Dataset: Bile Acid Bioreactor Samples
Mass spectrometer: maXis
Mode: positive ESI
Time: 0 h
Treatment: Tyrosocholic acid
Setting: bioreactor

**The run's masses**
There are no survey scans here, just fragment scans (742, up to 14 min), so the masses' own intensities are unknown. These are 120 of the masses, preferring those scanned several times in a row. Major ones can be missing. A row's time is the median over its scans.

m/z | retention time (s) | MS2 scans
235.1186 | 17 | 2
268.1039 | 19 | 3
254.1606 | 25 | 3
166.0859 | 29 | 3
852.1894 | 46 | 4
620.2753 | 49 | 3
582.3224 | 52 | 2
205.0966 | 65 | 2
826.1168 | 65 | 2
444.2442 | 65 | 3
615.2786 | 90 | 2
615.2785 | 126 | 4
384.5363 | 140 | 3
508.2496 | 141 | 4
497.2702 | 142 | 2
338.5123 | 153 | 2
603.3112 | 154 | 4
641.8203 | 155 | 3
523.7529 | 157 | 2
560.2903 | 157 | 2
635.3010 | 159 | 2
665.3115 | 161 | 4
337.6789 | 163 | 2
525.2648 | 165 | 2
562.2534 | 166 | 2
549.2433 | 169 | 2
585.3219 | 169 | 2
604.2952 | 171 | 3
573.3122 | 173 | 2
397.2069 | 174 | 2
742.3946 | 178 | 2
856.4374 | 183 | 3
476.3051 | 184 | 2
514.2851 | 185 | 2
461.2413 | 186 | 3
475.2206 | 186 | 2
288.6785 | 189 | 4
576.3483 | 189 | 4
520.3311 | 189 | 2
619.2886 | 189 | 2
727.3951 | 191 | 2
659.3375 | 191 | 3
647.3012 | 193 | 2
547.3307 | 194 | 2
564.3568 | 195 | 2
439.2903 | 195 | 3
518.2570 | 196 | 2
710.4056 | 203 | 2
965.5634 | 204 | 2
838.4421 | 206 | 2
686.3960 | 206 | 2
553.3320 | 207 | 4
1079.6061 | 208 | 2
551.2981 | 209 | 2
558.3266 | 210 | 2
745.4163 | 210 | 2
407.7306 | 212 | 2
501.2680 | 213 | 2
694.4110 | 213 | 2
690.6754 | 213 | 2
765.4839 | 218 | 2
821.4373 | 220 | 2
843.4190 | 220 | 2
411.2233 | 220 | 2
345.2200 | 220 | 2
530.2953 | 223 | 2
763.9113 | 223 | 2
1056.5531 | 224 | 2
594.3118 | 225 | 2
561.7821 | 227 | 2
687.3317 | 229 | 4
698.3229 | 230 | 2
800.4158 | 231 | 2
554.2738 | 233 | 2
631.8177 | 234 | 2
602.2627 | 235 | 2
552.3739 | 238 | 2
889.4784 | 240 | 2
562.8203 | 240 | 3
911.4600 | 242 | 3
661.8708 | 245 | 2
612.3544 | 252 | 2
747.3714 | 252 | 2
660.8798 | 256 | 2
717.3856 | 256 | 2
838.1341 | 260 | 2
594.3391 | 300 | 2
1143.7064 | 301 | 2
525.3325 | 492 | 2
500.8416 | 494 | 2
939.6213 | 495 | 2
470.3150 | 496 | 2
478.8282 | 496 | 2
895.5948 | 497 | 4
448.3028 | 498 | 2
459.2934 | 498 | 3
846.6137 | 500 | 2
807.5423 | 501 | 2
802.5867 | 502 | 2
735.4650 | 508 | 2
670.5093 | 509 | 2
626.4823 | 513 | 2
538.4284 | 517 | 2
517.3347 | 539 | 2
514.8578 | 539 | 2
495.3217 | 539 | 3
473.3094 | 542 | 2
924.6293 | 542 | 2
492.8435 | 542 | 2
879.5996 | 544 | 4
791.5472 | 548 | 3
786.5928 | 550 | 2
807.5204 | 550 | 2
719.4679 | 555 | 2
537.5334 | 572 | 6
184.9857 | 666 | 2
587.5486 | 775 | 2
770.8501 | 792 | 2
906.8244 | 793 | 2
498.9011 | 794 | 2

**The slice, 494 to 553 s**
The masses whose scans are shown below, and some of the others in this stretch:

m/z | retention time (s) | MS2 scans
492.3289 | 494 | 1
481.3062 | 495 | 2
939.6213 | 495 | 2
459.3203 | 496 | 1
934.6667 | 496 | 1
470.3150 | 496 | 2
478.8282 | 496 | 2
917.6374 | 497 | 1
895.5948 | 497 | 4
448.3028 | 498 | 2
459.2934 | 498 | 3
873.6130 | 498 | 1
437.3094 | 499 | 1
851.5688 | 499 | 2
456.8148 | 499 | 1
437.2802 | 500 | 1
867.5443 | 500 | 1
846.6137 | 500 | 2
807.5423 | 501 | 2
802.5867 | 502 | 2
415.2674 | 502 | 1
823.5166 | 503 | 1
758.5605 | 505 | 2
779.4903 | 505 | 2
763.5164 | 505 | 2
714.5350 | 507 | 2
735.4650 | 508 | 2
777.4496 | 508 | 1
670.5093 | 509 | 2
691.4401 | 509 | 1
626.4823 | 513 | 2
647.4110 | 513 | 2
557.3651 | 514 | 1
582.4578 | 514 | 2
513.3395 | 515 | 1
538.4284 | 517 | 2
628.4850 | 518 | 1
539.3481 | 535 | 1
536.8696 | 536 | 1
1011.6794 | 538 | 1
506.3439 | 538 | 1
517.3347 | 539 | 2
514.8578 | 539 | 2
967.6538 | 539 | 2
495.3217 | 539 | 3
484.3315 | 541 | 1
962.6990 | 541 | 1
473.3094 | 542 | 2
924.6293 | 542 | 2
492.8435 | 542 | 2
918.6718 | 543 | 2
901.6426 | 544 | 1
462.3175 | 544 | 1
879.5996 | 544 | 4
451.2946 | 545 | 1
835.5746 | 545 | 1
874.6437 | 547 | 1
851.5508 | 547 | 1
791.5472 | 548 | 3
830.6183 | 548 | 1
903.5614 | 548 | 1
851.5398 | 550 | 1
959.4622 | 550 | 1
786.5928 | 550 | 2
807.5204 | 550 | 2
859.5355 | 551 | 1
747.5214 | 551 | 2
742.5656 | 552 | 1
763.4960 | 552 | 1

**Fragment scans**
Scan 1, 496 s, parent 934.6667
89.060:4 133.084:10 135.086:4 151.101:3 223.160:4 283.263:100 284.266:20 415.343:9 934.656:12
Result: Tentatively CCCCCCCCCCCCCCCC(=O)OCCOCCOCCOCCOCCOCCOCCOCCOCCOCCOCCOCCOCCOCCOCCO or a related isomer (C46H92O17, [M+NH4]+). Estimated probability 0.69. Likely class: Fatty Acyls.
Fragment ions:
- 133.084: C6H13O3+
- 283.263: C18H35O2+
- 415.343: C24H47O5+
- 934.656: C46H96NO17+ precursor

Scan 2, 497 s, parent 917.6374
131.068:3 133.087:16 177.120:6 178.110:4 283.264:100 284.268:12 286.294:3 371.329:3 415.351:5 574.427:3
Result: Elutes with scan 1, and together they fit one molecule, C46H92O17, as [M+NH4]+ there and [M+H]+ here. The ion is then C46H93O17+.
Fragment ions:
- 133.087: C6H13O3+
- 283.264: C18H35O2+

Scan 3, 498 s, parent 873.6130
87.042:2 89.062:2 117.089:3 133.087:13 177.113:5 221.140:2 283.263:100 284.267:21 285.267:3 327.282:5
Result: Tentatively CCCCCCCCCCCCCCCC(=O)OCCOCCOCCOCCOCCOCCOCCOCCOCCOCCOCCOCCOCCOCCO or a related isomer (C44H88O16, [M+H]+). Estimated probability 0.61.
Fragment ions:
- 133.087: C6H13O3+
- 177.113: C8H17O4+
- 283.263: C18H35O2+

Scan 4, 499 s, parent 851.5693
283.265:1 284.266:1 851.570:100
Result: Tentatively CCCCCCCCCCCCCCCC(=O)OCCOCCOCCOCCOCCOCCOCCOCCOCCOCCOCCOCCOCCO or a related isomer (C42H84O15, [M+Na]+). Another ion of the same compound would help confirm this. Estimated probability 0.69.
Fragment ions:
- 283.265: C18H35O2+
- 851.570: C42H84NaO15+ precursor

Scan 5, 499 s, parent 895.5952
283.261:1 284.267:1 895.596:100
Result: Elutes with scan 3, and the two masses fit one molecule, C44H88O16, as [M+H]+ there and [M+Na]+ here. Tentatively CCCCCCCCCCCCCCCC(=O)OCCOCCOCCOCCOCCOCCOCCOCCOCCOCCOCCOCCOCCOCCO or a related isomer (C44H88O16, [M+Na]+). A better scan would help confirm this. Estimated probability 0.62.
Fragment ions:
- 283.261: C18H35O2+
- 895.596: C44H88NaO16+ precursor

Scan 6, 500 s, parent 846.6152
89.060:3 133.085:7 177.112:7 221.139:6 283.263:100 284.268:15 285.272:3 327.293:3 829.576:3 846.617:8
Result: Elutes with scan 4, and together they fit one molecule, C42H84O15, as [M+Na]+ there and [M+NH4]+ here. Likely CCCCCCCCCCCCCCCC(=O)OCCOCCOCCOCCOCCOCCOCCOCCOCCOCCOCCOCCOCCO or a close isomer (C42H84O15, [M+NH4]+). Estimated probability 0.72.
Fragment ions:
- 133.085: C6H13O3+
- 177.112: C8H17O4+
- 221.139: C10H21O5+
- 283.263: C18H35O2+
- 846.617: C42H88NO15+ precursor

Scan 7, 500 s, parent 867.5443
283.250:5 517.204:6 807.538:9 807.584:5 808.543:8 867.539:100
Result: Comes out with scan 6, and the two masses fit one molecule, C42H84O15, as [M+NH4]+ there and [M+K]+ here. That would make the ion C42H84KO15+.

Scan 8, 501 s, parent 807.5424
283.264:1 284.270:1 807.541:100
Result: Tentatively CCCCCCCCCCCCCCCC(=O)OCCOCCOCCOCCOCCOCCOCCOCCOCCOCCOCCOCCO or a related isomer (C40H80O14, [M+Na]+). Estimated probability 0.67. Likely class: Fatty Acyls. Another ion of the same compound would help confirm this.
Fragment ions:
- 283.264: C18H35O2+
- 807.541: C40H80NaO14+ precursor

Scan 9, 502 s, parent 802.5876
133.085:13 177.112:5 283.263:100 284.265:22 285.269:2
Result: Elutes with scan 8, and together they fit one molecule, C40H80O14, as [M+Na]+ there and [M+NH4]+ here. Likely CCCCCCCCCCCCCCCC(=O)OCCOCCOCCOCCOCCOCCOCCOCCOCCOCCOCCOCCO or a close isomer (C40H80O14, [M+NH4]+). Estimated probability 0.72. Likely class: Fatty Acyls.
Fragment ions:
- 133.085: C6H13O3+
- 177.112: C8H17O4+
- 283.263: C18H35O2+

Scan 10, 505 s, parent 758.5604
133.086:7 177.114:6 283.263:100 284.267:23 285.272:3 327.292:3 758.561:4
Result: Likely CCCCCCCCCCCCCCCC(=O)OCCOCCOCCOCCOCCOCCOCCOCCOCCOCCOCCO or a close isomer (C38H76O13, [M+NH4]+). Estimated probability 0.72. Likely class: Fatty Acyls.
Fragment ions:
- 133.086: C6H13O3+
- 283.263: C18H35O2+
- 758.561: C38H80NO13+ precursor

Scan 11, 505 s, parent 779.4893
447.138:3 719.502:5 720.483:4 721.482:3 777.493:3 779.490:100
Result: Elutes with scan 10, and the two masses fit one molecule, C38H76O13, as [M+NH4]+ there and [M+K]+ here. Tentatively CCCCCCCCCCCCCCCC(=O)OCCOCCOCCOCCOCCOCCOCCOCCOCCOCCOCCO or a related isomer (C38H76O13, [M+K]+). Another ion of the same compound would help confirm this. Estimated probability 0.63.
Fragment ions:
- 721.482: C36H74KO11+
- 779.490: C38H76KO13+ precursor

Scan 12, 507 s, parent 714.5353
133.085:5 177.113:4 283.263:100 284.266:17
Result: Likely CCCCCCCCCCCCCCCC(=O)OCCOCCOCCOCCOCCOCCOCCOCCOCCOCCO or a close isomer (C36H72O12, [M+NH4]+). Estimated probability 0.73. Likely class: Fatty Acyls.
Fragment ions:
- 133.085: C6H13O3+
- 177.113: C8H17O4+
- 283.263: C18H35O2+

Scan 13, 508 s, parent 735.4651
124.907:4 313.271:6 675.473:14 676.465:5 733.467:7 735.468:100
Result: Comes out with scan 12, and together they fit one molecule, C36H72O12, as [M+NH4]+ there and [M+K]+ here. So this ion is probably C36H72KO12+.

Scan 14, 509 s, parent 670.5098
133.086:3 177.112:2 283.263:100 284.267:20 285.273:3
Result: Likely CCCCCCCCCCCCCCCC(=O)OCCOCCOCCOCCOCCOCCOCCOCCOCCO or a close isomer (C34H68O11, [M+NH4]+). Estimated probability 0.71. Likely class: Fatty Acyls.
Fragment ions:
- 283.263: C18H35O2+

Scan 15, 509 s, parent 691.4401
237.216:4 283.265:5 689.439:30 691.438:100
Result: Appears at about the same time as scan 14, and together they fit one molecule, C34H68O11, as [M+NH4]+ there and [M+K]+ here. That would make the ion C34H68KO11+.

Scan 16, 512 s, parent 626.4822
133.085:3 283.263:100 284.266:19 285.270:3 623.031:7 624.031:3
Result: Tentatively CCCCCCCCCCCCCCCC(=O)OCCOCCOCCOCCOCCOCCOCCOCCO or a related isomer (C32H64O10, [M+NH4]+). Estimated probability 0.70. Likely class: Fatty Acyls.
Fragment ions:
- 283.263: C18H35O2+

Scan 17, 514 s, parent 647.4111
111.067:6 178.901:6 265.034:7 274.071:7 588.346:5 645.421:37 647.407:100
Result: Appears at about the same time as scan 16, and together they fit one molecule, C32H64O10, as [M+NH4]+ there and [M+K]+ here. So this ion is probably C32H64KO10+.

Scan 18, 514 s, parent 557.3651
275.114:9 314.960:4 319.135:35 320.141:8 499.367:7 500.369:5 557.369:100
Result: Likely CCCCCCCCCCCCCCCC(=O)OCCOCCOCCOCCOCCOCC(=O)O or a close isomer (C28H54O9, [M+Na]+). Estimated probability 0.72. Likely class: Carboxylic acids and derivatives.
Fragment ions:
- 275.114: C12H19O7+
- 499.367: C28H51O7+
- 557.369: C28H54NaO9+ precursor

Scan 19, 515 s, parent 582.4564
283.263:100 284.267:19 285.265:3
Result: Likely CCCCCCCCCCCCCCCC(=O)OCCOCCOCCOCCOCCOCCOCCO or a close isomer (C30H60O9, [M+NH4]+). Estimated probability 0.74. Likely class: Fatty Acyls.
Fragment ions:
- 283.263: C18H35O2+

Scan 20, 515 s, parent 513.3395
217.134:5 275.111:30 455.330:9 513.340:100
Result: Likely CCCCCCCCCCCCCCCC(=O)OCCOCCOCCOCCOCC(=O)O or a close isomer (C26H50O8, [M+Na]+). A better scan would help confirm this. Estimated probability 0.73.
Fragment ions:
- 455.330: C24H48NaO6+
- 513.340: C26H50NaO8+ precursor

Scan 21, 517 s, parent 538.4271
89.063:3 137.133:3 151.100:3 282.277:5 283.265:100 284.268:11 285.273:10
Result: Tentatively CCCCCCCCCCCCCCCC(=O)OCCOCCOCCOCCOCCOCCO or a related isomer (C28H56O8, [M+NH4]+). Estimated probability 0.67. Likely class: Fatty Acyls. A better scan would help confirm this.
Fragment ions:
- 282.277: C18H36NO+
- 283.265: C18H35O2+

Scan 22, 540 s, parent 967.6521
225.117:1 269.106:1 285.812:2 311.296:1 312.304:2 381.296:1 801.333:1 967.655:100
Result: Ion formula probably C48H96NaO17+. Another ion of the same compound would help confirm this.

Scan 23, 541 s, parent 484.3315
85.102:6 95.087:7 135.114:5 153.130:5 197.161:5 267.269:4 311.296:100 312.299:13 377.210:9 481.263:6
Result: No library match. Formula: undetermined. By mass alone: 95.087 C7H11+, 85.102 C6H13+.

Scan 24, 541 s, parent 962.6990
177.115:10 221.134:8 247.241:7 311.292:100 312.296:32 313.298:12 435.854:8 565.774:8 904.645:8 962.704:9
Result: Ion C48H100NO17+, likely [M+NH4]+ of C48H96O17; structure open. A better scan would help confirm this. Estimated probability 0.86.
Structure candidates for C48H96O17 [M+NH4]+, most likely first:
- CCCCCCCCCCCCCCCCCC(=O)OCCOCCOCCOCCOCCOCCOCCOCCOCCOCCOCCOCCOCCOCCOCCO (in silico): 16%
- not listed: 84%
Fragment ions:
- 221.134: C17H17+
- 247.241: C18H31+
- 311.292: C20H39O2+
- 962.704: C48H100NO17+ precursor

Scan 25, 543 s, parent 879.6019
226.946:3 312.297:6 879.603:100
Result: Ion formula probably C44H88NaO15+. Another ion of the same compound would help confirm this.

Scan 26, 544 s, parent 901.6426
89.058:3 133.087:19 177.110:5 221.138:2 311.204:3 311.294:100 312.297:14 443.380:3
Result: Ion formula probably C46H93O16+. Estimated probability 0.62.
Structure candidates for C46H92O16 [M+H]+, most likely first:
- CCCCCCCCCCCCCCCCCC(=O)OCCOCCOCCOCCOCCOCCOCCOCCOCCOCCOCCOCCOCCOCCO: 49%
- not listed: 51%
Fragment ions:
- 133.087: C6H13O3+
- 311.294: C20H39O2+

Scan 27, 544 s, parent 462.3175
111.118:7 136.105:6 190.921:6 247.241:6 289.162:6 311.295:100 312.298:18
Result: Ion formula probably C27H44NO5+. A better scan would help confirm this. Estimated probability 0.69.
Structure candidates for C27H40O5 [M+NH4]+, most likely first:
- CC1CCC2(OC1)OC1CC3C4CCC5CC(O)CCC5(C)C4C(=O)C(=O)C3(C)C1C2C: 6%
- Nummularogenin, CC1CCC2(OC1)OC1CC3C4CCC5CC(O)C(=O)CC5(C)C4CC(=O)C3(C)C1C2C: 4%
- not listed: 90%
Fragment ions:
- 111.118: C8H15+
- 247.241: C18H31+
- 311.295: C20H39O2+

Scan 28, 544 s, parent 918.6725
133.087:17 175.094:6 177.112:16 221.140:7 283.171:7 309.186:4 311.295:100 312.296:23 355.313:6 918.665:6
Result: Tentatively CCCCCCCCCCCCCCCCCC(=O)OCCOCCOCCOCCOCCOCCOCCOCCOCCOCCOCCOCCOCCOCCO or a related isomer (C46H92O16, [M+NH4]+). Estimated probability 0.53.
Fragment ions:
- 133.087: C6H13O3+
- 177.112: C8H17O4+
- 221.140: C10H21O5+
- 283.171: C19H23O2+
- 311.295: C20H39O2+
- 918.665: C46H96NO16+ precursor

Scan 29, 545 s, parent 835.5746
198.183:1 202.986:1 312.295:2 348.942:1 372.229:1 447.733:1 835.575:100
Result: Composition C42H84NaO14+; not identified further. Another ion of the same compound would help confirm this.

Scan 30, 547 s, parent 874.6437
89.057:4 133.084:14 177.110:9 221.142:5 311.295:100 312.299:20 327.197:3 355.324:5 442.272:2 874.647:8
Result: Ion C44H92NO15+, likely [M+NH4]+ of C44H88O15; structure open. A better scan would help confirm this. Estimated probability 0.76.
Structure candidates for C44H88O15 [M+NH4]+, most likely first:
- CCCCCCCCCCCCCCCCCC(=O)OCCOCCOCCOCCOCCOCCOCCOCCOCCOCCOCCOCCOCCO (in silico): 16%
- not listed: 84%
Fragment ions:
- 133.084: C6H13O3+
- 311.295: C20H39O2+
- 874.647: C44H92NO15+ precursor

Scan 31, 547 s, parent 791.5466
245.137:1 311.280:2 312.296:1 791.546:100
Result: Composition C40H80NaO13+; not identified further. Another ion of the same compound would help confirm this.

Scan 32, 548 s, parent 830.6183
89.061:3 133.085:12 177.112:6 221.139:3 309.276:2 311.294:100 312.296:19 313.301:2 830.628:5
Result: Likely CCCCCCCCCCCCCCCCCC(=O)OCCOCCOCCOCCOCCOCCOCCOCCOCCOCCOCCOCCO or a close isomer (C42H84O14, [M+NH4]+). Estimated probability 0.72. Likely class: Fatty Acyls.
Fragment ions:
- 133.085: C6H13O3+
- 177.112: C8H17O4+
- 311.294: C20H39O2+
- 830.628: C42H88NO14+ precursor

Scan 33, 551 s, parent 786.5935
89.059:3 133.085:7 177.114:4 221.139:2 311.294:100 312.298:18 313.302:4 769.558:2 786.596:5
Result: Tentatively CCCCCCCCCCCCCCCCCC(=O)OCCOCCOCCOCCOCCOCCOCCOCCOCCOCCOCCO or a related isomer (C40H80O13, [M+NH4]+). Estimated probability 0.67. Likely class: Fatty Acyls.
Fragment ions:
- 133.085: C6H13O3+
- 311.294: C20H39O2+
- 786.596: C40H84NO13+ precursor

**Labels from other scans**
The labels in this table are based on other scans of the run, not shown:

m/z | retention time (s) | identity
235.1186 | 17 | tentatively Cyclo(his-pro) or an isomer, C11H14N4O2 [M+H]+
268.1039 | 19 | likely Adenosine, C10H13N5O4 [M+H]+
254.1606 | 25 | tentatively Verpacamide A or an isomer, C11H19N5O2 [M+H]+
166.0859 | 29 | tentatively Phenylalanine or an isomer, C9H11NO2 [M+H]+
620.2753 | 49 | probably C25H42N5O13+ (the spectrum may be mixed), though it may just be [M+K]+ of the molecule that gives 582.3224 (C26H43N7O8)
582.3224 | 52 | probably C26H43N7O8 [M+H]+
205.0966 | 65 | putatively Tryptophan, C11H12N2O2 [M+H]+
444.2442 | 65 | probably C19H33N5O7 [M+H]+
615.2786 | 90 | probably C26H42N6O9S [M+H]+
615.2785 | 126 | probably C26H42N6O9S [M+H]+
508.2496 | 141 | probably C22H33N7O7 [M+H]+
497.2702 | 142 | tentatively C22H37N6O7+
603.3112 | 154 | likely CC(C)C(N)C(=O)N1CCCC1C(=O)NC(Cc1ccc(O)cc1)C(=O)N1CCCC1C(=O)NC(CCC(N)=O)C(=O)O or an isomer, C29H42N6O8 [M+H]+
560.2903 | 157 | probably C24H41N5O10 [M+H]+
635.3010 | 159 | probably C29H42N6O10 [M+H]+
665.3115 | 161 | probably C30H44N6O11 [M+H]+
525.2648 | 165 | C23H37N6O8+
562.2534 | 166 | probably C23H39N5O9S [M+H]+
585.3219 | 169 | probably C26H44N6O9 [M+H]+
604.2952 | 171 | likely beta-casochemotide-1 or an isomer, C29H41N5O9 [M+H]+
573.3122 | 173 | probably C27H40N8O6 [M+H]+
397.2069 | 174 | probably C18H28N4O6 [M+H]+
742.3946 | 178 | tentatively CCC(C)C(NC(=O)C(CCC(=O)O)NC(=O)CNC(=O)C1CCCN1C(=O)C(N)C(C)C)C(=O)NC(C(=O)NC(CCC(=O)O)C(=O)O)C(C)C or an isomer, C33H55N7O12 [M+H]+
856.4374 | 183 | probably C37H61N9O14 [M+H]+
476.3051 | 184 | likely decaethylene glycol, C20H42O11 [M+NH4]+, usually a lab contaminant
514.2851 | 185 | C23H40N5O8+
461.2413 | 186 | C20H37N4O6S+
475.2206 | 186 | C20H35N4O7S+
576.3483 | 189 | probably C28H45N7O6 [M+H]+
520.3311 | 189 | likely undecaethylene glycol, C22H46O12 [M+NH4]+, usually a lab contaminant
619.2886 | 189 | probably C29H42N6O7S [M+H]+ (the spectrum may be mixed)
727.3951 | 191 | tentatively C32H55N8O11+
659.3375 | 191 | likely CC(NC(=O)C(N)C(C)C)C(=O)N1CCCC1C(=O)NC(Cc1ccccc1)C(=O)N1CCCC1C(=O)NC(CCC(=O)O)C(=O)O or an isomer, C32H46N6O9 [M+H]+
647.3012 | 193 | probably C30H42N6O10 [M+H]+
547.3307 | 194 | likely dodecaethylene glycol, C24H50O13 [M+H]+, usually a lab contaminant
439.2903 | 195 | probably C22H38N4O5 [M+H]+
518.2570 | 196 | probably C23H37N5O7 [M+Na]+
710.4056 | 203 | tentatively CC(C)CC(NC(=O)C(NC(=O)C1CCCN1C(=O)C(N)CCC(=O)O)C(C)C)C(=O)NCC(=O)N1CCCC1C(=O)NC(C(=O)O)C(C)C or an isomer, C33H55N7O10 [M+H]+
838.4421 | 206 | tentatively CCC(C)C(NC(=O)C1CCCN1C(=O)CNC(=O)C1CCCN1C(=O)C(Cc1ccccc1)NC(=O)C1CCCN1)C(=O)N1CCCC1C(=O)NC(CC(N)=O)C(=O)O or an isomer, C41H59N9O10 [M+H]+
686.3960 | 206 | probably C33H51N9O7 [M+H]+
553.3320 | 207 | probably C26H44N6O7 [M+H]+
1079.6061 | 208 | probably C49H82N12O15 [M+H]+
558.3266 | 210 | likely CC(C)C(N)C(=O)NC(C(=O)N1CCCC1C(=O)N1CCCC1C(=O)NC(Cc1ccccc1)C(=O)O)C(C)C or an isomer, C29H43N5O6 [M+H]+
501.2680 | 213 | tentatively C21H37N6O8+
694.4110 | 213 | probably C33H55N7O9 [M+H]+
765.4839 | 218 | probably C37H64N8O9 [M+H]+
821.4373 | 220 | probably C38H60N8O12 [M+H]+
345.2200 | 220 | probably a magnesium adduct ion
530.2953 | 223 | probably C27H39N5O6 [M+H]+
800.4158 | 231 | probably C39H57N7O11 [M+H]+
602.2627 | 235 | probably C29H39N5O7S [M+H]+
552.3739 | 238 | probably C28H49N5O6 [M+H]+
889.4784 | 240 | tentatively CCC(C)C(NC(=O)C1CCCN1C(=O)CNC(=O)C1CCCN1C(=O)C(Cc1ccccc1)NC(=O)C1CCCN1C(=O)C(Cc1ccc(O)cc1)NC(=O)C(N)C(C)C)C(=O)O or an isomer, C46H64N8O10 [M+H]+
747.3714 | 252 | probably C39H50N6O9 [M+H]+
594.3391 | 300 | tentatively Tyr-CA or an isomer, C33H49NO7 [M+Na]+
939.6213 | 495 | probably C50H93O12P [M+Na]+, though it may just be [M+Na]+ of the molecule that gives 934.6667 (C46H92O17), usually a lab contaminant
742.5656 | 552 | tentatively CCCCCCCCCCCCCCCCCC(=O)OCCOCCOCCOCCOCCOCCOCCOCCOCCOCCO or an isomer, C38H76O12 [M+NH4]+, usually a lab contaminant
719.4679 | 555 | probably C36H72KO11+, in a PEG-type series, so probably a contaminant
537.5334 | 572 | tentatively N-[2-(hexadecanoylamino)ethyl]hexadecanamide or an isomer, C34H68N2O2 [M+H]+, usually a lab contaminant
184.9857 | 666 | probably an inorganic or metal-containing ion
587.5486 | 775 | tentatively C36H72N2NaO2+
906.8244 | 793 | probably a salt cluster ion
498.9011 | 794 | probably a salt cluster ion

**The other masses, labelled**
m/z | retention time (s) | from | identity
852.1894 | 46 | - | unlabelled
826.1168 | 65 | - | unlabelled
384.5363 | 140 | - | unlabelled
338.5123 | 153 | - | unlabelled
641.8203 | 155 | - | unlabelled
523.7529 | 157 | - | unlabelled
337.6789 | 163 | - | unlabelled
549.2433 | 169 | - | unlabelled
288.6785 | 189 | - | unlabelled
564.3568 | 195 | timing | probably [M+NH4]+ of the molecule that gives 547.3307 (likely dodecaethylene glycol), usually a lab contaminant
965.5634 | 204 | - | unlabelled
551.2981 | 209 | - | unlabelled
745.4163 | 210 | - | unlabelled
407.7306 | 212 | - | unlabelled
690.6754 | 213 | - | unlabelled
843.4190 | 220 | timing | probably [M+Na]+ of the molecule that gives 821.4373 (C38H60N8O12)
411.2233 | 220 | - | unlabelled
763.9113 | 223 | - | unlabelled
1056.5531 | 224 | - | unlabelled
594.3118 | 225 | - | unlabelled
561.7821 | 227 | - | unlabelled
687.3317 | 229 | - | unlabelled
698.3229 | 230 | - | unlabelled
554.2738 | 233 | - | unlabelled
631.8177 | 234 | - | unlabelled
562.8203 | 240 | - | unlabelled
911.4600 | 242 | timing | probably [M+Na]+ of the molecule that gives 889.4784 (C46H64N8O10)
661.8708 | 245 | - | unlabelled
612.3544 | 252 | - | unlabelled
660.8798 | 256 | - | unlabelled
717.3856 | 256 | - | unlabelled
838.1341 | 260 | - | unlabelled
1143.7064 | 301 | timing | probably [2M+H]+ of the molecule that gives 594.3391 (tentatively Tyr-CA or an isomer)
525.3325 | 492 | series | likely an ethoxylated polymer, in a series with steps of C2H4O
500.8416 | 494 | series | likely an ethoxylated polymer, in a series with steps of C2H4O
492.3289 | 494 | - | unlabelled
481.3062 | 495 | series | likely an ethoxylated polymer, in a series with steps of C2H4O
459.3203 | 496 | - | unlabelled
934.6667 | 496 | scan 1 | tentatively CCCCCCCCCCCCCCCC(=O)OCCOCCOCCOCCOCCOCCOCCOCCOCCOCCOCCOCCOCCOCCOCCO or an isomer, C46H92O17 [M+NH4]+, usually a lab contaminant
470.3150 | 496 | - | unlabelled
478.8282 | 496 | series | likely an ethoxylated polymer, in a series with steps of C2H4O
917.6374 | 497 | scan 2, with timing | probably [M+H]+ of the molecule that gives 934.6667 (C46H92O17), usually a lab contaminant
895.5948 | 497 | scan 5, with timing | probably [M+Na]+ of the molecule that gives 873.6130 (C44H88O16), usually a lab contaminant
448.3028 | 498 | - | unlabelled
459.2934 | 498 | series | likely an ethoxylated polymer, in a series with steps of C2H4O
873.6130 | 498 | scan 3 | tentatively CCCCCCCCCCCCCCCC(=O)OCCOCCOCCOCCOCCOCCOCCOCCOCCOCCOCCOCCOCCOCCO or an isomer, C44H88O16 [M+H]+, usually a lab contaminant
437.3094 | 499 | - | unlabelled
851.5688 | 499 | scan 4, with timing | probably [M+Na]+ of the molecule that gives 846.6137 (C42H84O15), usually a lab contaminant
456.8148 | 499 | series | likely an ethoxylated polymer, in a series with steps of C2H4O
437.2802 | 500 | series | likely an ethoxylated polymer, in a series with steps of C2H4O
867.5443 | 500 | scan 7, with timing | probably [M+K]+ of the molecule that gives 846.6137 (C42H84O15), usually a lab contaminant
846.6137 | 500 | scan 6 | likely CCCCCCCCCCCCCCCC(=O)OCCOCCOCCOCCOCCOCCOCCOCCOCCOCCOCCOCCOCCO or an isomer, C42H84O15 [M+NH4]+, usually a lab contaminant
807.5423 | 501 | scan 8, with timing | probably [M+Na]+ of the molecule that gives 802.5867 (C40H80O14), usually a lab contaminant
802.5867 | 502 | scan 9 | likely CCCCCCCCCCCCCCCC(=O)OCCOCCOCCOCCOCCOCCOCCOCCOCCOCCOCCOCCO or an isomer, C40H80O14 [M+NH4]+, usually a lab contaminant
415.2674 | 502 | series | likely an ethoxylated polymer, in a series with steps of C2H4O
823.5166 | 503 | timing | probably [M+K]+ of the molecule that gives 802.5867 (C40H80O14), usually a lab contaminant
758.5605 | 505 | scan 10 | likely CCCCCCCCCCCCCCCC(=O)OCCOCCOCCOCCOCCOCCOCCOCCOCCOCCOCCO or an isomer, C38H76O13 [M+NH4]+, usually a lab contaminant
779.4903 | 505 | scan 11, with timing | probably [M+K]+ of the molecule that gives 758.5605 (C38H76O13), usually a lab contaminant
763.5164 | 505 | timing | probably [M+Na]+ of the molecule that gives 758.5605 (C38H76O13), usually a lab contaminant
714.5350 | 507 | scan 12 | likely CCCCCCCCCCCCCCCC(=O)OCCOCCOCCOCCOCCOCCOCCOCCOCCOCCO or an isomer, C36H72O12 [M+NH4]+, usually a lab contaminant
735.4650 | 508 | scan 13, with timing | probably [M+K]+ of the molecule that gives 714.5350 (C36H72O12), usually a lab contaminant
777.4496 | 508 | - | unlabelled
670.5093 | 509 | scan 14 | likely CCCCCCCCCCCCCCCC(=O)OCCOCCOCCOCCOCCOCCOCCOCCOCCO or an isomer, C34H68O11 [M+NH4]+, usually a lab contaminant
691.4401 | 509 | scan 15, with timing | probably [M+K]+ of the molecule that gives 670.5093 (C34H68O11), usually a lab contaminant
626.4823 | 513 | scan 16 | tentatively CCCCCCCCCCCCCCCC(=O)OCCOCCOCCOCCOCCOCCOCCOCCO or an isomer, C32H64O10 [M+NH4]+, usually a lab contaminant
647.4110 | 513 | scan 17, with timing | probably [M+K]+ of the molecule that gives 626.4823 (C32H64O10), usually a lab contaminant
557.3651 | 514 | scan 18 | likely CCCCCCCCCCCCCCCC(=O)OCCOCCOCCOCCOCCOCC(=O)O or an isomer, C28H54O9 [M+Na]+, usually a lab contaminant
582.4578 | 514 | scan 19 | likely CCCCCCCCCCCCCCCC(=O)OCCOCCOCCOCCOCCOCCOCCO or an isomer, C30H60O9 [M+NH4]+, usually a lab contaminant
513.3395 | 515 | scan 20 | likely CCCCCCCCCCCCCCCC(=O)OCCOCCOCCOCCOCC(=O)O or an isomer, C26H50O8 [M+Na]+, usually a lab contaminant
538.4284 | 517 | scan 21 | tentatively CCCCCCCCCCCCCCCC(=O)OCCOCCOCCOCCOCCOCCO or an isomer, C28H56O8 [M+NH4]+, usually a lab contaminant
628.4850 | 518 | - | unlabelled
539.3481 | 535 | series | likely an ethoxylated polymer, in a series with steps of C2H4O
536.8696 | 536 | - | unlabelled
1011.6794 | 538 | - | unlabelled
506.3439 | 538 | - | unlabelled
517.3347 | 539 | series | likely an ethoxylated polymer, in a series with steps of C2H4O
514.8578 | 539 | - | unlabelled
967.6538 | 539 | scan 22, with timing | probably [M+Na]+ of the molecule that gives 962.6990 (C48H96O17), in a PEG-type series, so probably a contaminant
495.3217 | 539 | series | likely an ethoxylated polymer, in a series with steps of C2H4O
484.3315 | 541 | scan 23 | unlabelled
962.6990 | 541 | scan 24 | probably C48H96O17 [M+NH4]+, in a PEG-type series, so probably a contaminant
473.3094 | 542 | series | likely an ethoxylated polymer, in a series with steps of C2H4O
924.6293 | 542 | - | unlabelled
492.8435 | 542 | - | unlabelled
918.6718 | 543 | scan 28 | tentatively CCCCCCCCCCCCCCCCCC(=O)OCCOCCOCCOCCOCCOCCOCCOCCOCCOCCOCCOCCOCCOCCO or an isomer, C46H92O16 [M+NH4]+, usually a lab contaminant
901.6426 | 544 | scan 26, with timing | probably [M+H]+ of the molecule that gives 918.6718 (C46H92O16), usually a lab contaminant
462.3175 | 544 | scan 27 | tentatively C27H44NO5+
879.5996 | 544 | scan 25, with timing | probably [M+Na]+ of the molecule that gives 874.6437 (C44H88O15), in a PEG-type series, so probably a contaminant
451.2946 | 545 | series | likely an ethoxylated polymer, in a series with steps of C2H4O
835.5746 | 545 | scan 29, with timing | probably [M+Na]+ of the molecule that gives 830.6183 (C42H84O14), usually a lab contaminant
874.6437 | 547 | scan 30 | probably C44H88O15 [M+NH4]+, in a PEG-type series, so probably a contaminant
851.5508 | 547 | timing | probably [M+K]+ of the molecule that gives 830.6183 (C42H84O14), usually a lab contaminant
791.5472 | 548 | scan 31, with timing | probably [M+Na]+ of the molecule that gives 786.5928 (C40H80O13), usually a lab contaminant
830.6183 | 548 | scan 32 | likely CCCCCCCCCCCCCCCCCC(=O)OCCOCCOCCOCCOCCOCCOCCOCCOCCOCCOCCOCCO or an isomer, C42H84O14 [M+NH4]+, usually a lab contaminant
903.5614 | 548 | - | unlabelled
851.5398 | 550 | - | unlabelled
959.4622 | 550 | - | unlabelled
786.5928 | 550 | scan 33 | tentatively CCCCCCCCCCCCCCCCCC(=O)OCCOCCOCCOCCOCCOCCOCCOCCOCCOCCOCCO or an isomer, C40H80O13 [M+NH4]+, usually a lab contaminant
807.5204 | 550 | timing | probably [M+K]+ of the molecule that gives 786.5928 (C40H80O13), usually a lab contaminant
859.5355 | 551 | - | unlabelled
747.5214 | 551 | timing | probably [M+Na]+ of the molecule that gives 742.5656 (C38H76O12), usually a lab contaminant
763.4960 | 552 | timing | probably [M+K]+ of the molecule that gives 742.5656 (C38H76O12), usually a lab contaminant
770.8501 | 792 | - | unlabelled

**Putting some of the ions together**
- At 194 s, 2 masses probably come from one molecule, likely dodecaethylene glycol (C24H50O13), usually a lab contaminant: 547.3307 [M+H]+ and 564.3568 [M+NH4]+.
- At 220 s, 2 masses probably come from one molecule, C38H60N8O12: 821.4373 [M+H]+ and 843.4190 [M+Na]+.
- At 240 s, 2 masses probably come from one molecule, tentatively CCC(C)C(NC(=O)C1CCCN1C(=O)CNC(=O)C1CCCN1C(=O)C(Cc1ccccc1)NC(=O)C1CCCN1C(=O)C(Cc1ccc(O)cc1)NC(=O)C(N)C(C)C)C(=O)O or an isomer (C46H64N8O10): 889.4784 [M+H]+ and 911.4600 [M+Na]+.
- At 300 s, 2 masses probably come from one molecule, tentatively Tyr-CA or an isomer (C33H49NO7): 594.3391 [M+Na]+ and 1143.7064 [2M+H]+.
- At 496 s, 2 masses probably come from one molecule, tentatively CCCCCCCCCCCCCCCC(=O)OCCOCCOCCOCCOCCOCCOCCOCCOCCOCCOCCOCCOCCOCCOCCO or an isomer (C46H92O17), usually a lab contaminant: 934.6667 [M+NH4]+ and 917.6374 [M+H]+.
- At 498 s, 2 masses probably come from one molecule, tentatively CCCCCCCCCCCCCCCC(=O)OCCOCCOCCOCCOCCOCCOCCOCCOCCOCCOCCOCCOCCOCCO or an isomer (C44H88O16), usually a lab contaminant: 873.6130 [M+H]+ and 895.5948 [M+Na]+.
- At 500 s, 3 masses probably come from one molecule, likely CCCCCCCCCCCCCCCC(=O)OCCOCCOCCOCCOCCOCCOCCOCCOCCOCCOCCOCCOCCO or an isomer (C42H84O15), usually a lab contaminant: 846.6137 [M+NH4]+, 851.5688 [M+Na]+ and 867.5443 [M+K]+.
- At 502 s, 3 masses probably come from one molecule, likely CCCCCCCCCCCCCCCC(=O)OCCOCCOCCOCCOCCOCCOCCOCCOCCOCCOCCOCCO or an isomer (C40H80O14), usually a lab contaminant: 802.5867 [M+NH4]+, 807.5423 [M+Na]+ and 823.5166 [M+K]+.
- At 505 s, 3 masses probably come from one molecule, likely CCCCCCCCCCCCCCCC(=O)OCCOCCOCCOCCOCCOCCOCCOCCOCCOCCOCCO or an isomer (C38H76O13), usually a lab contaminant: 758.5605 [M+NH4]+, 763.5164 [M+Na]+ and 779.4903 [M+K]+.
- At 507 s, 2 masses probably come from one molecule, likely CCCCCCCCCCCCCCCC(=O)OCCOCCOCCOCCOCCOCCOCCOCCOCCOCCO or an isomer (C36H72O12), usually a lab contaminant: 714.5350 [M+NH4]+ and 735.4650 [M+K]+.
- At 509 s, 2 masses probably come from one molecule, likely CCCCCCCCCCCCCCCC(=O)OCCOCCOCCOCCOCCOCCOCCOCCOCCO or an isomer (C34H68O11), usually a lab contaminant: 670.5093 [M+NH4]+ and 691.4401 [M+K]+.
- At 513 s, 2 masses probably come from one molecule, tentatively CCCCCCCCCCCCCCCC(=O)OCCOCCOCCOCCOCCOCCOCCOCCO or an isomer (C32H64O10), usually a lab contaminant: 626.4823 [M+NH4]+ and 647.4110 [M+K]+.
- At 541 s, 2 masses probably come from one molecule, C48H96O17, in a PEG-type series, so probably a contaminant: 962.6990 [M+NH4]+ and 967.6538 [M+Na]+.
- At 543 s, 2 masses probably come from one molecule, tentatively CCCCCCCCCCCCCCCCCC(=O)OCCOCCOCCOCCOCCOCCOCCOCCOCCOCCOCCOCCOCCOCCO or an isomer (C46H92O16), usually a lab contaminant: 918.6718 [M+NH4]+ and 901.6426 [M+H]+.
- At 547 s, 2 masses probably come from one molecule, C44H88O15, in a PEG-type series, so probably a contaminant: 874.6437 [M+NH4]+ and 879.5996 [M+Na]+.
- At 548 s, 3 masses probably come from one molecule, likely CCCCCCCCCCCCCCCCCC(=O)OCCOCCOCCOCCOCCOCCOCCOCCOCCOCCOCCOCCO or an isomer (C42H84O14), usually a lab contaminant: 830.6183 [M+NH4]+, 835.5746 [M+Na]+ and 851.5508 [M+K]+.
- At 550 s, 3 masses probably come from one molecule, tentatively CCCCCCCCCCCCCCCCCC(=O)OCCOCCOCCOCCOCCOCCOCCOCCOCCOCCOCCO or an isomer (C40H80O13), usually a lab contaminant: 786.5928 [M+NH4]+, 791.5472 [M+Na]+ and 807.5204 [M+K]+.
- At 552 s, 3 masses probably come from one molecule, tentatively CCCCCCCCCCCCCCCCCC(=O)OCCOCCOCCOCCOCCOCCOCCOCCOCCOCCO or an isomer (C38H76O12), usually a lab contaminant: 742.5656 [M+NH4]+, 747.5214 [M+Na]+ and 763.4960 [M+K]+.